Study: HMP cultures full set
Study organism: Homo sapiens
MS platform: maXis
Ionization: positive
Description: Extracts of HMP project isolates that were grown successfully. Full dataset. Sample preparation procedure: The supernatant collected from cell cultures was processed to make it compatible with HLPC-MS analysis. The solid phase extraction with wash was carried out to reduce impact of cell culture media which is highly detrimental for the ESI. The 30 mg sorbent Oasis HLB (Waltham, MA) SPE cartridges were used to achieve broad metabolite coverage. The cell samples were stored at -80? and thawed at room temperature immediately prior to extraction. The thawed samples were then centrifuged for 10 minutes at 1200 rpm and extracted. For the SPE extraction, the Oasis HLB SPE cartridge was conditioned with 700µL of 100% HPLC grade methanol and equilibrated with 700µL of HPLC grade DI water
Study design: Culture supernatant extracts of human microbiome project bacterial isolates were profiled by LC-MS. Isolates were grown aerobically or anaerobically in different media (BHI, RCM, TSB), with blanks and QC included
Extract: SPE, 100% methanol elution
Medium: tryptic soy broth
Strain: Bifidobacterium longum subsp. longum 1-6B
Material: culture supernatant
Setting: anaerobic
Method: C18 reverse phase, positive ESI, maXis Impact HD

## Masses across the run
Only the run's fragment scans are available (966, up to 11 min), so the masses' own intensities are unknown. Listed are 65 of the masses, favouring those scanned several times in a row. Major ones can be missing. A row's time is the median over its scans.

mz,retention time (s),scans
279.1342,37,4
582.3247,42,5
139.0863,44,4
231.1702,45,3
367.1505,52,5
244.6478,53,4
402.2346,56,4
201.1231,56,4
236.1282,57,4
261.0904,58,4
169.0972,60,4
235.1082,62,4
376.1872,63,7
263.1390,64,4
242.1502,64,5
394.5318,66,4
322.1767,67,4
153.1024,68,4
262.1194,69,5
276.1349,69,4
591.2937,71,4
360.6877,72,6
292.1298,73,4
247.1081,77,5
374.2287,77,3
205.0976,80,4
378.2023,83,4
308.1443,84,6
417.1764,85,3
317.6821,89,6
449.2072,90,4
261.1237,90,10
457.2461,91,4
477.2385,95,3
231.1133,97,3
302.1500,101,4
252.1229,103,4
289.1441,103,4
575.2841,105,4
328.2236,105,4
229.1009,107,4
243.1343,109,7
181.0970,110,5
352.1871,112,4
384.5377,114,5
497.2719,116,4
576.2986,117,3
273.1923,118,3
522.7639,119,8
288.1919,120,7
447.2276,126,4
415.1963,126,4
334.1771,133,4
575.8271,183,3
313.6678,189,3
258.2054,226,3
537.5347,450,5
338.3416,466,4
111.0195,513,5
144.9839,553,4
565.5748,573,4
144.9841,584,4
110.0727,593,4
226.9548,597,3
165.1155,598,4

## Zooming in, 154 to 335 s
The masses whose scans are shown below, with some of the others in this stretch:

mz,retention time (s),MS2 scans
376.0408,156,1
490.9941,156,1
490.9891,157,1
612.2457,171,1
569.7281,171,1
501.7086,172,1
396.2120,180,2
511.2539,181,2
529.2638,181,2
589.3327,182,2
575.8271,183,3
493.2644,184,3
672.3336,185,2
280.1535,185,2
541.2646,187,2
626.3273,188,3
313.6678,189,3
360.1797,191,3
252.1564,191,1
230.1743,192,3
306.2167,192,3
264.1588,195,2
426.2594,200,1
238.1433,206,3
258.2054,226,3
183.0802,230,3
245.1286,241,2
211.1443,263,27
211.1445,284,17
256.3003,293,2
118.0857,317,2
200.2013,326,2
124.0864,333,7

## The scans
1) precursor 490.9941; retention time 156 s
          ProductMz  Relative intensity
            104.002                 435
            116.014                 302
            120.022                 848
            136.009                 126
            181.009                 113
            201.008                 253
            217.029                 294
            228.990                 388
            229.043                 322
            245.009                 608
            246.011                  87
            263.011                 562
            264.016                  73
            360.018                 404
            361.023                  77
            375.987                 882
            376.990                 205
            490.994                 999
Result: Reads as calcium adduct ion (CaC14H12N4O12Na+).

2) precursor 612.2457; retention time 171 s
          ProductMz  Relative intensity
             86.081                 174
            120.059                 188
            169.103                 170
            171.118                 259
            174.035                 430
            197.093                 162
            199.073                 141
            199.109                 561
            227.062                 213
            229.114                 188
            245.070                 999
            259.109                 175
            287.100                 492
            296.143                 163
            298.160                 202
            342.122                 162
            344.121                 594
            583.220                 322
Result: No annotation.

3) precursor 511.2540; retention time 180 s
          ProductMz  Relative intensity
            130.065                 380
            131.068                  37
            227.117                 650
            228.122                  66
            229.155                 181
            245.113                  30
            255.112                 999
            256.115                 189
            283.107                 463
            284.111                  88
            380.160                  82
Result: C27H35N4O6+; most likely C27H34N4O6 as [M+H]+. No structure assigned.
Fragment ions: 130.065 C9H8N+ | 227.117 C14H15N2O+ | 229.155 C11H21N2O3+ | 255.112 C15H15N2O2+ | 283.107 C16H15N2O3+ | 380.160 C21H22N3O4+

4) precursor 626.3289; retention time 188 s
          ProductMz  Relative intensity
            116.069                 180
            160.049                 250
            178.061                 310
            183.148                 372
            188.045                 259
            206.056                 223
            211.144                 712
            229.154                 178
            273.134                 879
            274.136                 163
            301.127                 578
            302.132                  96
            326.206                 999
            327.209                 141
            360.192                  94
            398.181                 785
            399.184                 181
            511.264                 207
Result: C31H44N7O7+; most likely C31H43N7O7 as [M+H]+. No structure assigned. Class: Carboxylic acids and derivatives.
Fragment ions: 160.049 C8H6N3O+ | 178.061 C8H8N3O2+ | 183.148 C10H19N2O+ | 188.045 C9H6N3O2+ | 206.056 C9H8N3O3+ | 211.144 C11H19N2O2+ | 229.154 C11H21N2O3+ | 398.181 C20H24N5O4+

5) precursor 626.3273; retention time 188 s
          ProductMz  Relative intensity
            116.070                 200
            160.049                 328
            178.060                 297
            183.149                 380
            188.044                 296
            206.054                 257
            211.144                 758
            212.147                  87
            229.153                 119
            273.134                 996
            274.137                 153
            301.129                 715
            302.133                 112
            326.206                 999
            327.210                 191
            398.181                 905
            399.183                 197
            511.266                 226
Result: C31H44N7O7+; most likely C31H43N7O7 as [M+H]+. No structure assigned. Class: Carboxylic acids and derivatives.
Fragment ions: 116.070 C5H10NO2+ | 160.049 C8H6N3O+ | 178.060 C8H8N3O2+ | 183.149 C10H19N2O+ | 188.044 C9H6N3O2+ | 211.144 C11H19N2O2+ | 229.153 C11H21N2O3+ | 398.181 C20H24N5O4+

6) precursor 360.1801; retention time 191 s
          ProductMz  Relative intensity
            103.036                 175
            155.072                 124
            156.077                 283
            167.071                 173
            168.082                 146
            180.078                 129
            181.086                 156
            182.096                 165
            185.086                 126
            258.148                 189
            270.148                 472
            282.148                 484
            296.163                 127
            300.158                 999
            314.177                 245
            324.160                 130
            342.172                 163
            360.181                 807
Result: C20H26NO5+; most likely C20H25NO5 as [M+H]+. No structure assigned.
Fragment ions: 155.072 C11H9N+• | 167.071 C9H11O3+ | 180.078 C10H12O3+• | 181.086 C10H13O3+ | 182.096 C13H12N+ | 258.148 C16H20NO2+ | 270.148 C17H20NO2+ (C3H6O3 lost) | 282.148 C18H20NO2+ (C2H6O3 lost) | 296.163 C19H22NO2+ (CH2O2 + H2O lost) | 300.158 C18H22NO3+ (C2H4O2 lost) | 314.177 C19H24NO3+ (CH2O2 lost) | 324.160 C20H22NO3+ (2 H2O lost) | 342.172 C20H24NO4+ (H2O lost) | 360.181 C20H26NO5+ precursor

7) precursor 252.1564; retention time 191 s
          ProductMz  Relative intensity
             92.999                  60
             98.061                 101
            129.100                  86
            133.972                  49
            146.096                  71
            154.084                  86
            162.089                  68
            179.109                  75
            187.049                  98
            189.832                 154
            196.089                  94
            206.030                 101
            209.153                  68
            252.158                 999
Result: The ion is C12H23NNaO3+. Another ion of the same compound would help confirm this.

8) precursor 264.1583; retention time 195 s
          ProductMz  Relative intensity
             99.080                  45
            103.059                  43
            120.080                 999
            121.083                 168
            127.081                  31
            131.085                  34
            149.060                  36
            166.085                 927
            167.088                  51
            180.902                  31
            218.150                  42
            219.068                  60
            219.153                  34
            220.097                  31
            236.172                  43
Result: [M+H]+, C15H21NO3, c1cccc(CC(NC(=O)CCCCC)C(=O)O)c1, Phe-C6:0 [level 2].
Fragment ions: 99.080 C6H11O+ (*C(=O)CCCCC) | 120.080 C8H10N+ phenylalanine immonium | 149.060 C9H9O2+ (*C(Cc1ccccc1)C(=O)O) | 166.085 C9H12NO2+ (*NC(Cc1ccccc1)C(=O)O)

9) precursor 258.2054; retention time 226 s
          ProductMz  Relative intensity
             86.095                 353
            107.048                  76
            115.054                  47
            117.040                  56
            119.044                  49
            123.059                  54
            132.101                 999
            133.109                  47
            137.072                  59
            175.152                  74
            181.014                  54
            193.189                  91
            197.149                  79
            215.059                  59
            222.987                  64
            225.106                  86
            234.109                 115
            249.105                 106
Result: C14H28NO3+; most likely C14H27NO3 as [M+H]+. No structure assigned. Class: Carboxylic acids and derivatives.
Ranked candidates for C14H27NO3 [M+H]+: Leu-C8:0, CCCCCCCC(=O)NC(CC(C)C)C(=O)O (31%) | 3-methyl-2-(octanoylamino)pentanoic acid, CCCCCCCC(=O)NC(C(=O)O)C(C)CC (in silico) (3%) | not listed (66%)
Fragment ions: 107.048 C7H7O+ | 115.054 C9H7+ | 132.101 C6H14NO2+

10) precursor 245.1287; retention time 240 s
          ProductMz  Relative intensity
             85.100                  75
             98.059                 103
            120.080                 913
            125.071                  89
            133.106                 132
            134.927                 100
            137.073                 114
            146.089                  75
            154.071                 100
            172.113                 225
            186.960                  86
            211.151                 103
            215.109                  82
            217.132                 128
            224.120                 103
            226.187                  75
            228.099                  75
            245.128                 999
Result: C14H17N2O2+; most likely C14H16N2O2 as [M+H]+. No structure assigned. Class: Carboxylic acids and derivatives.
Ranked candidates for C14H16N2O2 [M+H]+: cyclo(L-Phe-D-Pro), O=C1NC(Cc2ccccc2)C(=O)N2CCCC12 (21%) | not listed (79%)
Fragment ions: 85.100 C6H13+ | 98.059 C5H8NO+ | 120.080 C8H10N+ | 125.071 C6H9N2O+ | 217.132 C13H17N2O+ (CO lost) | 245.128 C14H17N2O2+ precursor

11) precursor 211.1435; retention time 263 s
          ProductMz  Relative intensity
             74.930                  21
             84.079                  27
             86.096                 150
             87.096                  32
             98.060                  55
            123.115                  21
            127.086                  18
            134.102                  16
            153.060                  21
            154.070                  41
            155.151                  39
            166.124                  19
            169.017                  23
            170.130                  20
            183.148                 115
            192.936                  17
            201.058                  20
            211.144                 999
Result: The ion is C11H19N2O2+. Class: Carboxylic acids and derivatives.
Ranked candidates for C11H18N2O2 [M+H]+: Cyclo(proline-leucine), CC(C)CC1NC(=O)C2CCCN2C1=O (17%) | CCCCC1NC(=O)C2CCCN2C1=O (6%) | not listed (77%)
Fragment ions: 86.096 C5H12N+ | 98.060 C5H8NO+ | 127.086 C6H11N2O+ (C5H8O lost) | 183.148 C10H19N2O+ (CO lost) | 211.144 C11H19N2O2+ precursor

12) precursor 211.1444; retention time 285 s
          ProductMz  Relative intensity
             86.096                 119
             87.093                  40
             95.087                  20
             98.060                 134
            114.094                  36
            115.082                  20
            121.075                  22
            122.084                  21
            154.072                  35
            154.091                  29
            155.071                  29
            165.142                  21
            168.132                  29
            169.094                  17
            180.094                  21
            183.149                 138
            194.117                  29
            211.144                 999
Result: The ion is C11H19N2O2+. Class: Carboxylic acids and derivatives.
Ranked candidates for C11H18N2O2 [M+H]+: Cyclo(proline-leucine), CC(C)CC1NC(=O)C2CCCN2C1=O (43%) | CCCCC1NC(=O)C2CCCN2C1=O (5%) | not listed (52%)
Fragment ions: 86.096 C5H12N+ | 98.060 C5H8NO+ | 121.075 C7H9N2+ (C4H10O2 lost) | 122.084 C7H10N2+• | 154.072 C7H10N2O2+• | 183.149 C10H19N2O+ (CO lost) | 194.117 C11H16NO2+ (NH3 lost) | 211.144 C11H19N2O2+ precursor

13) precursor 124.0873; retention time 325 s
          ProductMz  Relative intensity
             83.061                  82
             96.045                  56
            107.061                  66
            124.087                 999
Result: The ion is C6H10N3+. Class: Diazines.
Fragment ions: 83.061 C4H7N2+ (C2H3N lost) | 107.061 C6H7N2+ (NH3 lost) | 124.087 C6H10N3+ precursor

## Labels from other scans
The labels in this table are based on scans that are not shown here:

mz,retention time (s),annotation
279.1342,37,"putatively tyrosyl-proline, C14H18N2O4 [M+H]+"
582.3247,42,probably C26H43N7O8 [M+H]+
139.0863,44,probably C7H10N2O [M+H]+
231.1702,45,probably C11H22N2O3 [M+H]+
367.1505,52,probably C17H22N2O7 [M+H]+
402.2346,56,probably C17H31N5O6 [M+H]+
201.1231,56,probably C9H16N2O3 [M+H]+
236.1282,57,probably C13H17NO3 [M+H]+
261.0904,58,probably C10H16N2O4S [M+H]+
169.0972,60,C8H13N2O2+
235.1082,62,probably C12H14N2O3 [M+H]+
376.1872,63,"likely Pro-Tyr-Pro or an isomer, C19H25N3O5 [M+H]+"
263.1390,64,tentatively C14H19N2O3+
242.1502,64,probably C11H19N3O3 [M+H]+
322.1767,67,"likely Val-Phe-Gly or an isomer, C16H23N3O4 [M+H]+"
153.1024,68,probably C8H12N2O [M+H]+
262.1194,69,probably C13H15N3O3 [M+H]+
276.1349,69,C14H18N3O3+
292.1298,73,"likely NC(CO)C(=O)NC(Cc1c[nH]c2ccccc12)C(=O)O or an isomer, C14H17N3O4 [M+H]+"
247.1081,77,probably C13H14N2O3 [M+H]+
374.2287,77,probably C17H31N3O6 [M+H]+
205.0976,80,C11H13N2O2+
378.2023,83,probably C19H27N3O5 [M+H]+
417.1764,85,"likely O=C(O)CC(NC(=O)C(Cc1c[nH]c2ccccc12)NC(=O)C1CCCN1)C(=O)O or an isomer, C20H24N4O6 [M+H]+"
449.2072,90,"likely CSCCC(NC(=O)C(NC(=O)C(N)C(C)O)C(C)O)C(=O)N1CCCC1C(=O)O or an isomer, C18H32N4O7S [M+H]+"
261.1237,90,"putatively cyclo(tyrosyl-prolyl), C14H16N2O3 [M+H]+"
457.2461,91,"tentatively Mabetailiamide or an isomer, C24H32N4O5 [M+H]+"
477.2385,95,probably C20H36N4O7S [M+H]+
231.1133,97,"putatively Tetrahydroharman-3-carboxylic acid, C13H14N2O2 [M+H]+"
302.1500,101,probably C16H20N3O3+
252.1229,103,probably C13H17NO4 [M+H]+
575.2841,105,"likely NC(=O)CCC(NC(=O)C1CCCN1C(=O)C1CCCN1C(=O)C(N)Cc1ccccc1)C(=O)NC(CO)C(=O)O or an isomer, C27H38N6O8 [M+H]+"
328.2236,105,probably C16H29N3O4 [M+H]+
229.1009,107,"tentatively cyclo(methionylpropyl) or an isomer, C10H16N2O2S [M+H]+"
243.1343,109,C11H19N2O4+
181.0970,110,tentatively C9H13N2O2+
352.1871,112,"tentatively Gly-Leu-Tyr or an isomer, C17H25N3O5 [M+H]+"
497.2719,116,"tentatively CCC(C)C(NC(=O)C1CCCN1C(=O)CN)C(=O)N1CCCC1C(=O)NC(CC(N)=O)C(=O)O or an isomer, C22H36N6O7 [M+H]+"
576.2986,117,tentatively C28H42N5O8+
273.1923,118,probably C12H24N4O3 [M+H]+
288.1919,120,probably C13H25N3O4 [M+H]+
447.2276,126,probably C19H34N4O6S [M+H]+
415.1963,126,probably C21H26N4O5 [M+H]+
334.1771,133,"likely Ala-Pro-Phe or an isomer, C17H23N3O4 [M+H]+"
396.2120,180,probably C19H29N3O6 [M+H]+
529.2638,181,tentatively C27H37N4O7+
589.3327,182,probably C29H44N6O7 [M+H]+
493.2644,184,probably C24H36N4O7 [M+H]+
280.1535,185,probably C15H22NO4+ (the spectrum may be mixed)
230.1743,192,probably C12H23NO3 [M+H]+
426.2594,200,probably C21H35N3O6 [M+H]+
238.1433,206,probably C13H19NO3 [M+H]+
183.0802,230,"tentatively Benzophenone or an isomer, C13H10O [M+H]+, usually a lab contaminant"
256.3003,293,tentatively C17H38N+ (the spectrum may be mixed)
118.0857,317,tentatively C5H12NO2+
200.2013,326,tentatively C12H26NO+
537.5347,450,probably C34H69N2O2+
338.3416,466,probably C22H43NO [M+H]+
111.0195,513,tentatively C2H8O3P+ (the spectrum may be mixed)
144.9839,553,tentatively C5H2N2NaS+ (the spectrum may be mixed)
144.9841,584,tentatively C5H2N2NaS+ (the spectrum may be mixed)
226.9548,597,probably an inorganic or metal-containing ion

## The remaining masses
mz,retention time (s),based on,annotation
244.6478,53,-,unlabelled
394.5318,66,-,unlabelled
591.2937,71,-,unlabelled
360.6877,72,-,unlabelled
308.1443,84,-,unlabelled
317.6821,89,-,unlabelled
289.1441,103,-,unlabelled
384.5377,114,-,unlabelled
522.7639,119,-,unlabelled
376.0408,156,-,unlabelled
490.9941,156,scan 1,probably a calcium adduct ion
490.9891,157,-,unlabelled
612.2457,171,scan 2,unlabelled
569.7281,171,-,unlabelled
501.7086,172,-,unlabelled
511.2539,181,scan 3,probably C27H34N4O6 [M+H]+
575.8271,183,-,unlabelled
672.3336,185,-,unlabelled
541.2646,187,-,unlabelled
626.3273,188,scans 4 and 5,probably C31H43N7O7 [M+H]+
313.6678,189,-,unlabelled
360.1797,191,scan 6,probably C20H25NO5 [M+H]+
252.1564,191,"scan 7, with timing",probably [M+Na]+ of the molecule that gives 230.1743 (C12H23NO3)
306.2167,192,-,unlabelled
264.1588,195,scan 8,"putatively Phe-C6:0, C15H21NO3 [M+H]+"
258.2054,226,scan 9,probably C14H27NO3 [M+H]+
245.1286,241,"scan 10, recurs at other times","probably C14H16N2O2 [M+H]+ (perhaps background, or a peak's tail)"
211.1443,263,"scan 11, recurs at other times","C11H19N2O2+ (perhaps background, or a peak's tail)"
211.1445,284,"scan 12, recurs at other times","C11H19N2O2+ (perhaps background, or a peak's tail)"
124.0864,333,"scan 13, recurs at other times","C6H10N3+ (perhaps background, or a peak's tail)"
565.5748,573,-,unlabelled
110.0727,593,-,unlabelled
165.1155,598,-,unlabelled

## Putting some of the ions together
- At 192 s, 2 masses probably come from one molecule, C12H23NO3: 230.1743 [M+H]+ and 252.1564 [M+Na]+.